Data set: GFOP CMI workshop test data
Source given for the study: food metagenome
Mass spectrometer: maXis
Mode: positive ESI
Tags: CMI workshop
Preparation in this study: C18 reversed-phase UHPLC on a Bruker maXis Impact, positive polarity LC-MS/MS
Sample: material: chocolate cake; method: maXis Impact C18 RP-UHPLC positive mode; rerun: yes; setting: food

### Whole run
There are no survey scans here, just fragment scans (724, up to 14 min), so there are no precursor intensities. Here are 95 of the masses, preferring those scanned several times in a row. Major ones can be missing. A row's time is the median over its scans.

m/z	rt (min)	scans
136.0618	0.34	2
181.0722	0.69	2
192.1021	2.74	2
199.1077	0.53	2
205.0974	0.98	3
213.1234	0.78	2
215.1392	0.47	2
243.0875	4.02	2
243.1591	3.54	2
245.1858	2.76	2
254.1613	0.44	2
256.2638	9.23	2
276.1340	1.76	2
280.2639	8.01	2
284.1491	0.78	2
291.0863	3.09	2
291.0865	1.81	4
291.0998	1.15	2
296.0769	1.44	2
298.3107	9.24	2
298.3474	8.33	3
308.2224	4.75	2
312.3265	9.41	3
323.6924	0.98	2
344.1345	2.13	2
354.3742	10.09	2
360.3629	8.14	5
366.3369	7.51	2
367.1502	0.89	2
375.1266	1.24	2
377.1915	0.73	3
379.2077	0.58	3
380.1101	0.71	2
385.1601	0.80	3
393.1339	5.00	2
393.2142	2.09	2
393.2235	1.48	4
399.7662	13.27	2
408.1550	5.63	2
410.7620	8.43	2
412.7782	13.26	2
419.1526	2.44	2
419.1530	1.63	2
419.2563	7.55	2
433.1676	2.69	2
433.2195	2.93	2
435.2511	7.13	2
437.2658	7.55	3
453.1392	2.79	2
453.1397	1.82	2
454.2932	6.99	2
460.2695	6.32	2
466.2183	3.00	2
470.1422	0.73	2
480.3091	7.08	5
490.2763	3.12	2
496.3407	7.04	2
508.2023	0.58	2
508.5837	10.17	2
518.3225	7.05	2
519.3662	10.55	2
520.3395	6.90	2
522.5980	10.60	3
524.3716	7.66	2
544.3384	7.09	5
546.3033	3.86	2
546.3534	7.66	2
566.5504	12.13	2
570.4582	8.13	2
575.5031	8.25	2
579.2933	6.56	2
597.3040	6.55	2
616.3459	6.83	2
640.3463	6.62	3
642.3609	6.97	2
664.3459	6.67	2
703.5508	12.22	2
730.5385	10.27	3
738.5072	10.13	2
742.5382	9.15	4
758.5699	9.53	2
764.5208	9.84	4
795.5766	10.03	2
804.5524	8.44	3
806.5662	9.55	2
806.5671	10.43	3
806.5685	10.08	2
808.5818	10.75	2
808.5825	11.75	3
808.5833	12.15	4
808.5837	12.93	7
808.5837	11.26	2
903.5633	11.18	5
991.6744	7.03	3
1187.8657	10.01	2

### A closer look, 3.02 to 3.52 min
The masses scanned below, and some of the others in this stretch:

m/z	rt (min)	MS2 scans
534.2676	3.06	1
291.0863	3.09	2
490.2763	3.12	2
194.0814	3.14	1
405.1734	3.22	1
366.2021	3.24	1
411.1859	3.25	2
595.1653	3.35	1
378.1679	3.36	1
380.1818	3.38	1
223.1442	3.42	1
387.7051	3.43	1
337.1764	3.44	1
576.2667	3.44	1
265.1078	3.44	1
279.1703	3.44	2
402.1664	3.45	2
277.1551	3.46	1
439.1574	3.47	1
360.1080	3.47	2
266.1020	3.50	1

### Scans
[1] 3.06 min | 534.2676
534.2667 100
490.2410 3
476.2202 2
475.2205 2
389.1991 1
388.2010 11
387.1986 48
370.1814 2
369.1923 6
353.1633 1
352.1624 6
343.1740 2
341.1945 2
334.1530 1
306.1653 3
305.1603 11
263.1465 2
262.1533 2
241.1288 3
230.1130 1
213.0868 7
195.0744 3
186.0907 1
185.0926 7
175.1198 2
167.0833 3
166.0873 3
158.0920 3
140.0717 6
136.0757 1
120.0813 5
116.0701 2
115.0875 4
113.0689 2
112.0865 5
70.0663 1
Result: C24H36N7O7+; most likely C24H35N7O7 as [M+H]+. No structure assigned.
Possible structures for C24H35N7O7 [M+H]+ (probability): CC(O)C(NC(=O)C1CCC(=O)N1)C(=O)NC(CCCNC(=N)N)C(=O)NC(Cc1ccccc1)C(=O)O (in silico), p=0.17 | something else, p=0.83
Assigned peaks: m/z 112.0865 C5H10N3+ | m/z 115.0875 C5H11N2O+ | m/z 120.0813 C8H10N+ | m/z 140.0717 C7H10NO2+ | m/z 158.0920 C6H12N3O2+ | m/z 166.0873 C9H12NO2+ | m/z 175.1198 C6H15N4O2+ | m/z 185.0926 C8H13N2O3+ | m/z 213.0868 C9H13N2O4+ | m/z 263.1465 C8H19N6O4+ | m/z 341.1945 C14H25N6O4+ | m/z 352.1624 C15H22N5O5+ | m/z 387.1986 C15H27N6O6+ | m/z 475.2205 C23H31N4O7+ (CH5N3 lost) | m/z 490.2410 C22H32N7O6+ (C2H4O lost) | m/z 534.2667 C24H36N7O7+ precursor

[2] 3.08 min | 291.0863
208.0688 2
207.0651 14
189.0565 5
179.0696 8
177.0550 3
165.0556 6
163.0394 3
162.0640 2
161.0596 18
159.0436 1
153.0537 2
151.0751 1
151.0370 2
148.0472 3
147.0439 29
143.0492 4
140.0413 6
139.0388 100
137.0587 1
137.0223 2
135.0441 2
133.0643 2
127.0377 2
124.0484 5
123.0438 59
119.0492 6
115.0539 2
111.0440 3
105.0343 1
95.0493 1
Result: C15H14O6, seen as [M+H]+. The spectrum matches epicatechin, Oc1cc(O)c2c(c1)OC(c1ccc(O)c(O)c1)C(O)C2 (MSI level 2). Could also be 3`,4,4`,5,7-Pentahydroxyflavan (Oc1cc(O)c2c(c1)OC(c1ccc(O)c(O)c1)CC2O).
Assigned peaks: m/z 111.0440 C6H7O2+ | m/z 115.0539 C9H7+ | m/z 119.0492 C8H7O+ | m/z 123.0438 C7H7O2+ | m/z 133.0643 C9H9O+ | m/z 135.0441 C8H7O2+ | m/z 139.0388 C7H7O3+ | m/z 143.0492 C10H7O+ | m/z 147.0439 C9H7O2+ | m/z 159.0436 C10H7O2+ | m/z 161.0596 C10H9O2+ | m/z 163.0394 C9H7O3+ | m/z 165.0556 C9H9O3+ | m/z 177.0550 C10H9O3+ | m/z 179.0696 C10H11O3+ | m/z 207.0651 C11H11O4+ (C4H4O2 lost)

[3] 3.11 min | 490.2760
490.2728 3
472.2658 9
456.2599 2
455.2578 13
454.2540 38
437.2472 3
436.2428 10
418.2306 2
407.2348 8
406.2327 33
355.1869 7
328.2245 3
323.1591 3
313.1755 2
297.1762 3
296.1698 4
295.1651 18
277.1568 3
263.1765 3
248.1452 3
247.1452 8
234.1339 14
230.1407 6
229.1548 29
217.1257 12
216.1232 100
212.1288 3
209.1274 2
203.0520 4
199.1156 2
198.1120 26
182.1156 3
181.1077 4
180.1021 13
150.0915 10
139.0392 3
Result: C22H40N3O9+; most likely C22H39N3O9 as [M+H]+. No structure assigned. Likely class: Carboxylic acids and derivatives.
Assigned peaks: m/z 150.0915 C9H12NO+ | m/z 180.1021 C10H14NO2+ | m/z 198.1120 C10H16NO3+ | m/z 216.1232 C10H18NO4+ | m/z 229.1548 C11H21N2O3+ | m/z 234.1339 C10H20NO5+ | m/z 247.1452 C14H19N2O2+ | m/z 295.1651 C15H23N2O4+ | m/z 355.1869 C17H27N2O6+ | m/z 406.2327 C21H32N3O5+ | m/z 454.2540 C22H36N3O7+ (2 H2O lost) | m/z 472.2658 C22H38N3O8+ (H2O lost) | m/z 490.2728 C22H40N3O9+ precursor

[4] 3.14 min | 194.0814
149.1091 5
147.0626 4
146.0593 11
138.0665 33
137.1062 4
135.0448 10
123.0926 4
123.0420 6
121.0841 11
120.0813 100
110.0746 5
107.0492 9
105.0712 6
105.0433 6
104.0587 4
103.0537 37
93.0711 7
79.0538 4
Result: Best ion formula, uncertain: C10H12NO3+. This spectrum alone may not be enough to confirm it.
Possible structures for C10H11NO3 [M+H]+ (probability): N-Formyl-phenylalanine, O=CNC(Cc1ccccc1)C(=O)O, p=0.47 | something else, p=0.53
Assigned peaks: m/z 79.0538 C6H7+ | m/z 103.0537 C8H7+ (C2H5NO3 lost) | m/z 107.0492 C7H7O+ (C3H5NO2 lost) | m/z 120.0813 C8H10N+ (C2H2O3 lost) | m/z 135.0448 C8H7O2+ (C2H5NO lost) | m/z 146.0593 C9H8NO+ (CH4O2 lost)

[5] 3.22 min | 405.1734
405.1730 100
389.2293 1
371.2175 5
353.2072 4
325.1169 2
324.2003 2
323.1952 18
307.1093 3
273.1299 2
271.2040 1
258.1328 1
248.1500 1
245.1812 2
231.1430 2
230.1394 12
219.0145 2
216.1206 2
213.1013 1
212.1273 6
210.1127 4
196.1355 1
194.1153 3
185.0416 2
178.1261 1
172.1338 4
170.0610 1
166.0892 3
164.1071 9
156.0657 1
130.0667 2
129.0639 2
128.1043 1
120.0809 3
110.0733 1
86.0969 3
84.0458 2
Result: Mass differences fit C5H8O4 to 273.1299. Low-mass fragments fit 172.1338 C9H18NO2+, 164.1071 C10H14NO+, 156.0657 C7H10NO3+, 120.0809 C8H10N+, 86.0969 C5H12N+. Possible markers: 120.0809 (phenylalanine immonium), 86.0969 (leucine or isoleucine immonium).

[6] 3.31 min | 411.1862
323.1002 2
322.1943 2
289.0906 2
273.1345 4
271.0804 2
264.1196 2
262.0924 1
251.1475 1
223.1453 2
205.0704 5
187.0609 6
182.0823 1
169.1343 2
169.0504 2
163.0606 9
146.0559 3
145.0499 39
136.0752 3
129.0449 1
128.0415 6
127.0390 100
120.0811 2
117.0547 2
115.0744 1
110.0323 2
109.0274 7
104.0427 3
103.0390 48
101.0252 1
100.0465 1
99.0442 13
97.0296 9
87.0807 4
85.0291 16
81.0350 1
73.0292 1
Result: C17H31O11+; most likely C17H30O11 as [M+H]+. No structure assigned.
Possible structures for C17H30O11 [M+H]+ (probability): CC(O)CC(C)OC1OC(COC(=O)CC(C)(O)CC(=O)O)C(O)C(O)C1O (in silico), p=0.13 | something else, p=0.87
Assigned peaks: m/z 85.0291 C4H5O2+ | m/z 99.0442 C5H7O2+ | m/z 103.0390 C4H7O3+ | m/z 127.0390 C6H7O3+ | m/z 145.0499 C6H9O4+ | m/z 163.0606 C6H11O5+ | m/z 187.0609 C8H11O5+ | m/z 205.0704 C8H13O6+ | m/z 273.1345 C13H21O6+

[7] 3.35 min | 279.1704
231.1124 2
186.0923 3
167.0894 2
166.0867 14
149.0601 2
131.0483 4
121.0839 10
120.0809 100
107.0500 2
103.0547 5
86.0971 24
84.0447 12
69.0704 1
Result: [M+H]+ of C15H22N2O3; a weak lead is H-Phe-Leu-OH, CC(C)CC(NC(=O)C(N)Cc1ccccc1)C(=O)O or something close to it. Likely class: Carboxylic acids and derivatives.
Assigned peaks: m/z 84.0447 C4H6NO+ | m/z 86.0971 C5H12N+ | m/z 103.0547 C8H7+ | m/z 120.0809 C8H10N+ | m/z 166.0867 C9H12NO2+

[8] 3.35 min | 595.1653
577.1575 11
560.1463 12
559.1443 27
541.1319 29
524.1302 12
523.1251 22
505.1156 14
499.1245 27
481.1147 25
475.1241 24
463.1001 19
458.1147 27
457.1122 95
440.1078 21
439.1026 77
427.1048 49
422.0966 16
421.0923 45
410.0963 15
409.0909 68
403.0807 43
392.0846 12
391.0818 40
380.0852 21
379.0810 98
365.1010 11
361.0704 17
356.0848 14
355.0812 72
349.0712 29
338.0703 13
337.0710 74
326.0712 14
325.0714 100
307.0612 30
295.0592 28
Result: Putatively Vicenin 2 (C27H30O15, [M+H]+): O=c1cc(-c2ccc(O)cc2)oc2c(C3OC(CO)C(O)C(O)C3O)c(O)c(C3OC(CO)C(O)C(O)C3O)c(O)c12 Alternative with the same formula: 5,7-dihydroxy-3-(4-hydroxyphenyl)-6,8-bis[3,4,5-trihydroxy-6-(hydroxymethyl)oxan-2-yl]chromen-4-one (O=c1c(-c2ccc(O)cc2)coc2c(C3OC(CO)C(O)C(O)C3O)c(O)c(C3OC(CO)C(O)C(O)C3O)c(O)c12).
Assigned peaks: m/z 295.0592 C17H11O5+ | m/z 307.0612 C18H11O5+ | m/z 325.0714 C18H13O6+ | m/z 337.0710 C19H13O6+ | m/z 355.0812 C19H15O7+ | m/z 365.1010 C21H17O6+ | m/z 457.1122 C23H21O10+ | m/z 475.1241 C23H23O11+ | m/z 481.1147 C25H21O10+ | m/z 499.1245 C25H23O11+ | m/z 523.1251 C27H23O11+ | m/z 559.1443 C27H27O13+ (2 H2O lost) | m/z 577.1575 C27H29O14+ (H2O lost)

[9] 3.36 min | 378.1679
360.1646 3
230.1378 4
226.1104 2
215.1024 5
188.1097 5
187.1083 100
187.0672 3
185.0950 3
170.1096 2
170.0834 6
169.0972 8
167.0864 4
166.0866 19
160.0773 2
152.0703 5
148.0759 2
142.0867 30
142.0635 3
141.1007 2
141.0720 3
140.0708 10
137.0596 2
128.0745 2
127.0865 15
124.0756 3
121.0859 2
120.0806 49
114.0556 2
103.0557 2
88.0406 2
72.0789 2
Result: The ion is C21H25NNaO4+. Another ion of the same compound would help confirm this.

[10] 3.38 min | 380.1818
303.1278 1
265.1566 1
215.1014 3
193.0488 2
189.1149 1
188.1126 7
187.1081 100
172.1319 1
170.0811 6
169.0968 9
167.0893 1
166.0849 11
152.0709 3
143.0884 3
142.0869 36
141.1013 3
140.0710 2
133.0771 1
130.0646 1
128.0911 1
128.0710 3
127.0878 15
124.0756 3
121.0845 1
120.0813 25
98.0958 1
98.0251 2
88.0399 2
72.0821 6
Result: [M+H]+ of C18H25N3O6; a weak lead is Asp-Val-Phe, CC(C)C(NC(=O)C(N)CC(=O)O)C(=O)NC(Cc1ccccc1)C(=O)O or something close to it.
Assigned peaks: m/z 120.0813 C8H10N+ | m/z 142.0869 C7H12NO2+ | m/z 169.0968 C8H13N2O2+ | m/z 170.0811 C8H12NO3+ | m/z 187.1081 C8H15N2O3+

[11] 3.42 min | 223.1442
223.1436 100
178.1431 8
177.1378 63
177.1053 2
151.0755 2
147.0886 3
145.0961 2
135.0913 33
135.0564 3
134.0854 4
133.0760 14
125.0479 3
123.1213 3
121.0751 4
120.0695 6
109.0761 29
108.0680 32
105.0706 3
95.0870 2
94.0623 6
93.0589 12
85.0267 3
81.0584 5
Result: Best ion formula, uncertain: C12H19N2O2+. This spectrum alone may not be enough to confirm it.
Assigned peaks: m/z 105.0706 C8H9+ | m/z 108.0680 C6H8N2+• | m/z 109.0761 C6H9N2+ | m/z 133.0760 C8H9N2+ (C4H10O2 lost) | m/z 135.0564 C7H7N2O+ (C5H12O lost) | m/z 135.0913 C8H11N2+ (C4H8O2 lost) | m/z 223.1436 C12H19N2O2+ precursor

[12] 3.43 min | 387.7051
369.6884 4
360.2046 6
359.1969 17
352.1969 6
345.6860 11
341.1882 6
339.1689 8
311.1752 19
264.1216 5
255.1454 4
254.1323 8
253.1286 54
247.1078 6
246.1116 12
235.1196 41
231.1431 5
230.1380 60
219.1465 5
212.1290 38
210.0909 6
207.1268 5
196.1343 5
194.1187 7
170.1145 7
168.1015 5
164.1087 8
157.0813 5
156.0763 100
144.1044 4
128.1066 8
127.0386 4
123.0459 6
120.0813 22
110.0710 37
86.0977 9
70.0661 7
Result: Low-mass fragments fit 156.0763 C6H10N3O2+, 120.0813 C8H10N+, 110.0710 C5H8N3+. Possible markers: 120.0813 (phenylalanine immonium), 110.0710 (histidine immonium).

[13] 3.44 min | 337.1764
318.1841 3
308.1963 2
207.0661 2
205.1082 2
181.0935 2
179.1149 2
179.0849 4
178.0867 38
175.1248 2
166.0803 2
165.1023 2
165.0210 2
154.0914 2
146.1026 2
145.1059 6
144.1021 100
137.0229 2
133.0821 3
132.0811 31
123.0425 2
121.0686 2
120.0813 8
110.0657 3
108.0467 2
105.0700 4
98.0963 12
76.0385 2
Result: C17H25N2O5+; most likely C17H24N2O5 as [M+H]+. No structure assigned.
Possible structures for C17H24N2O5 [M+H]+ (probability): CC(C)CC(NC(=O)C(Cc1ccccc1)NCC(=O)O)C(=O)O, p=0.23 | CCC(C)C(NC(=O)C(Cc1ccccc1)NCC(=O)O)C(=O)O (in silico), p=0.09 | something else, p=0.68
Assigned peaks: m/z 98.0963 C6H12N+ | m/z 120.0813 C8H10N+ | m/z 132.0811 C9H10N+ | m/z 144.1021 C7H14NO2+ | m/z 178.0867 C10H12NO2+

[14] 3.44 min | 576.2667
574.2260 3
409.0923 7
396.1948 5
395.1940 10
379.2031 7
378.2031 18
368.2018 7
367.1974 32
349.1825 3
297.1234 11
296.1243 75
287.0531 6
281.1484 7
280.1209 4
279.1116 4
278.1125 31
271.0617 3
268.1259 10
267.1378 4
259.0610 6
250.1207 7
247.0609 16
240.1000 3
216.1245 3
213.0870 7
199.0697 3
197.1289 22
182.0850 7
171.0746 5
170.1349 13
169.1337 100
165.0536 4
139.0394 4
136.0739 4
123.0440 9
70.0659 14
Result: C27H38N5O9+; most likely C27H37N5O9 as [M+H]+. No structure assigned.
Possible structures for C27H37N5O9 [M+H]+ (probability): CC(C)C(NC(=O)C1CCCN1C(=O)C(CO)NC(=O)C1CCC(=O)N1)C(=O)NC(Cc1ccc(O)cc1)C(=O)O (in silico), p=0.11 | something else, p=0.89
Assigned peaks: m/z 70.0659 C4H8N+ | m/z 123.0440 C7H7O2+ | m/z 169.1337 C9H17N2O+ | m/z 197.1289 C10H17N2O2+ | m/z 213.0870 C9H13N2O4+ | m/z 267.1378 C18H19O2+ | m/z 268.1259 C7H18N5O6+ | m/z 296.1243 C13H18N3O5+ | m/z 297.1234 C17H17N2O3+ | m/z 378.2031 C19H28N3O5+ | m/z 379.2031 C23H27N2O3+ | m/z 395.1940 C18H27N4O6+

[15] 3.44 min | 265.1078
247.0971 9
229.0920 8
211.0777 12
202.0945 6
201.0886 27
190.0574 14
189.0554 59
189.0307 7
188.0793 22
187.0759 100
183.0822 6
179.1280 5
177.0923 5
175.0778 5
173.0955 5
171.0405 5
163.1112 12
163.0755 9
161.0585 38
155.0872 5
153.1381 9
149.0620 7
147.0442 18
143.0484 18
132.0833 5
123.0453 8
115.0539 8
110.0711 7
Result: Low-mass fragments fit 115.0539 C9H7+, 110.0711 C5H8N3+.

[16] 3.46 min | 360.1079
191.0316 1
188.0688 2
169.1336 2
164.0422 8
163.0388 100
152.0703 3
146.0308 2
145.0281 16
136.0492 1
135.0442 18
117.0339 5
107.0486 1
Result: The ion is C18H18NO7+.
Assigned peaks: m/z 117.0339 C8H5O+ | m/z 135.0442 C8H7O2+ | m/z 145.0281 C9H5O2+ | m/z 163.0388 C9H7O3+

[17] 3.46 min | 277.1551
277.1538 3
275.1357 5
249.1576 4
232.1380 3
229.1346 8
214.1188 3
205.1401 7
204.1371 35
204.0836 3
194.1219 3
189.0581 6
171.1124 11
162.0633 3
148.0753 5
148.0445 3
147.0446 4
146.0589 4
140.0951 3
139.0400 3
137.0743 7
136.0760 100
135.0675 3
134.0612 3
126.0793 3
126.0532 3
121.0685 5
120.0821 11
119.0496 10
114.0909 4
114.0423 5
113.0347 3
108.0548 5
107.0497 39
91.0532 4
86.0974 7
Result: Best ion formula, uncertain: C15H21N2O3+. This spectrum alone may not be enough to confirm it.
Possible structures for C15H20N2O3 [M+H]+ (probability): Cyclo(Tyr-Leu), CC(C)CC1NC(=O)C(Cc2ccc(O)cc2)NC1=O, p=0.31 | CCC(C)C1NC(=O)C(Cc2ccc(O)cc2)NC1=O, p=0.06 | something else, p=0.63
Assigned peaks: m/z 86.0974 C5H12N+ | m/z 107.0497 C7H7O+ | m/z 119.0496 C8H7O+ | m/z 136.0760 C8H10NO+ | m/z 148.0753 C9H10NO+ | m/z 171.1124 C8H15N2O2+ | m/z 229.1346 C14H17N2O+ (CH4O2 lost) | m/z 277.1538 C15H21N2O3+ precursor

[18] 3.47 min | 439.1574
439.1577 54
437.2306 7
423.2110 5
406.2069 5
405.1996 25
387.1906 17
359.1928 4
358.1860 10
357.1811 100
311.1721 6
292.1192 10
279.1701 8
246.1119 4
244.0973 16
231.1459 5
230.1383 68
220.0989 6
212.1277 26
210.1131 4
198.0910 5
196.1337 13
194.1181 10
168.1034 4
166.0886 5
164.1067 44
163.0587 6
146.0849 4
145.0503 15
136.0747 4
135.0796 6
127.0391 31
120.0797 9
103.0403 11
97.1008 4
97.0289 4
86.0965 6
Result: Low-mass fragments fit 127.0391 C6H7O3+, 86.0965 C5H12N+.

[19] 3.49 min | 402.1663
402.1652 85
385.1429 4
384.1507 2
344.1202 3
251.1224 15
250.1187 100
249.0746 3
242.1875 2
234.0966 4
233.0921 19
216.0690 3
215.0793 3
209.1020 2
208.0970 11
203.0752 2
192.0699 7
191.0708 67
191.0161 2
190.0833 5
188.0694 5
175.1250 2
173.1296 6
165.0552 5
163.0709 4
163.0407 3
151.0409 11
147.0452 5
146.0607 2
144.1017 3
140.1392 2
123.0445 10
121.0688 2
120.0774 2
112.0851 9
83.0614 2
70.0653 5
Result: C20H24N3O6+; most likely C20H23N3O6 as [M+H]+. No structure assigned.
Assigned peaks: m/z 70.0653 C4H8N+ | m/z 123.0445 C7H7O2+ | m/z 163.0709 C5H11N2O4+ | m/z 165.0552 C9H9O3+ | m/z 173.1296 C8H17N2O2+ | m/z 190.0833 C6H12N3O4+ | m/z 191.0708 C11H11O3+ | m/z 208.0970 C11H14NO3+ | m/z 233.0921 C12H13N2O3+ | m/z 250.1187 C12H16N3O3+ | m/z 402.1652 C20H24N3O6+ precursor

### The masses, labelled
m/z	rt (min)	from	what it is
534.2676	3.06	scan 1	probably C24H35N7O7 [M+H]+
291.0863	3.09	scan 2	putatively epicatechin or an isomer, C15H14O6 [M+H]+
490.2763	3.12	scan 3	probably C22H39N3O9 [M+H]+
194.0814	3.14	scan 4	tentatively C10H12NO3+
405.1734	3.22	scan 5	unassigned
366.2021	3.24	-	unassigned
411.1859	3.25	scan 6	probably C17H30O11 [M+H]+
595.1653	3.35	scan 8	putatively Vicenin 2 or an isomer, C27H30O15 [M+H]+
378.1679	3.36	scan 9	probably C21H25NNaO4+
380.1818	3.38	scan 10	tentatively Asp-Val-Phe or an isomer, C18H25N3O6 [M+H]+
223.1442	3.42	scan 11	tentatively C12H19N2O2+
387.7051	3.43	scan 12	unassigned
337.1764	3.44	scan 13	probably C17H24N2O5 [M+H]+
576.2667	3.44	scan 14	probably C27H37N5O9 [M+H]+
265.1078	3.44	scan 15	unassigned
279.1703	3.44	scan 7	tentatively H-Phe-Leu-OH or an isomer, C15H22N2O3 [M+H]+
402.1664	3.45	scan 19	probably C20H23N3O6 [M+H]+
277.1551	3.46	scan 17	tentatively C15H21N2O3+
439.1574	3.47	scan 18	unassigned
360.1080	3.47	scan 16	C18H18NO7+
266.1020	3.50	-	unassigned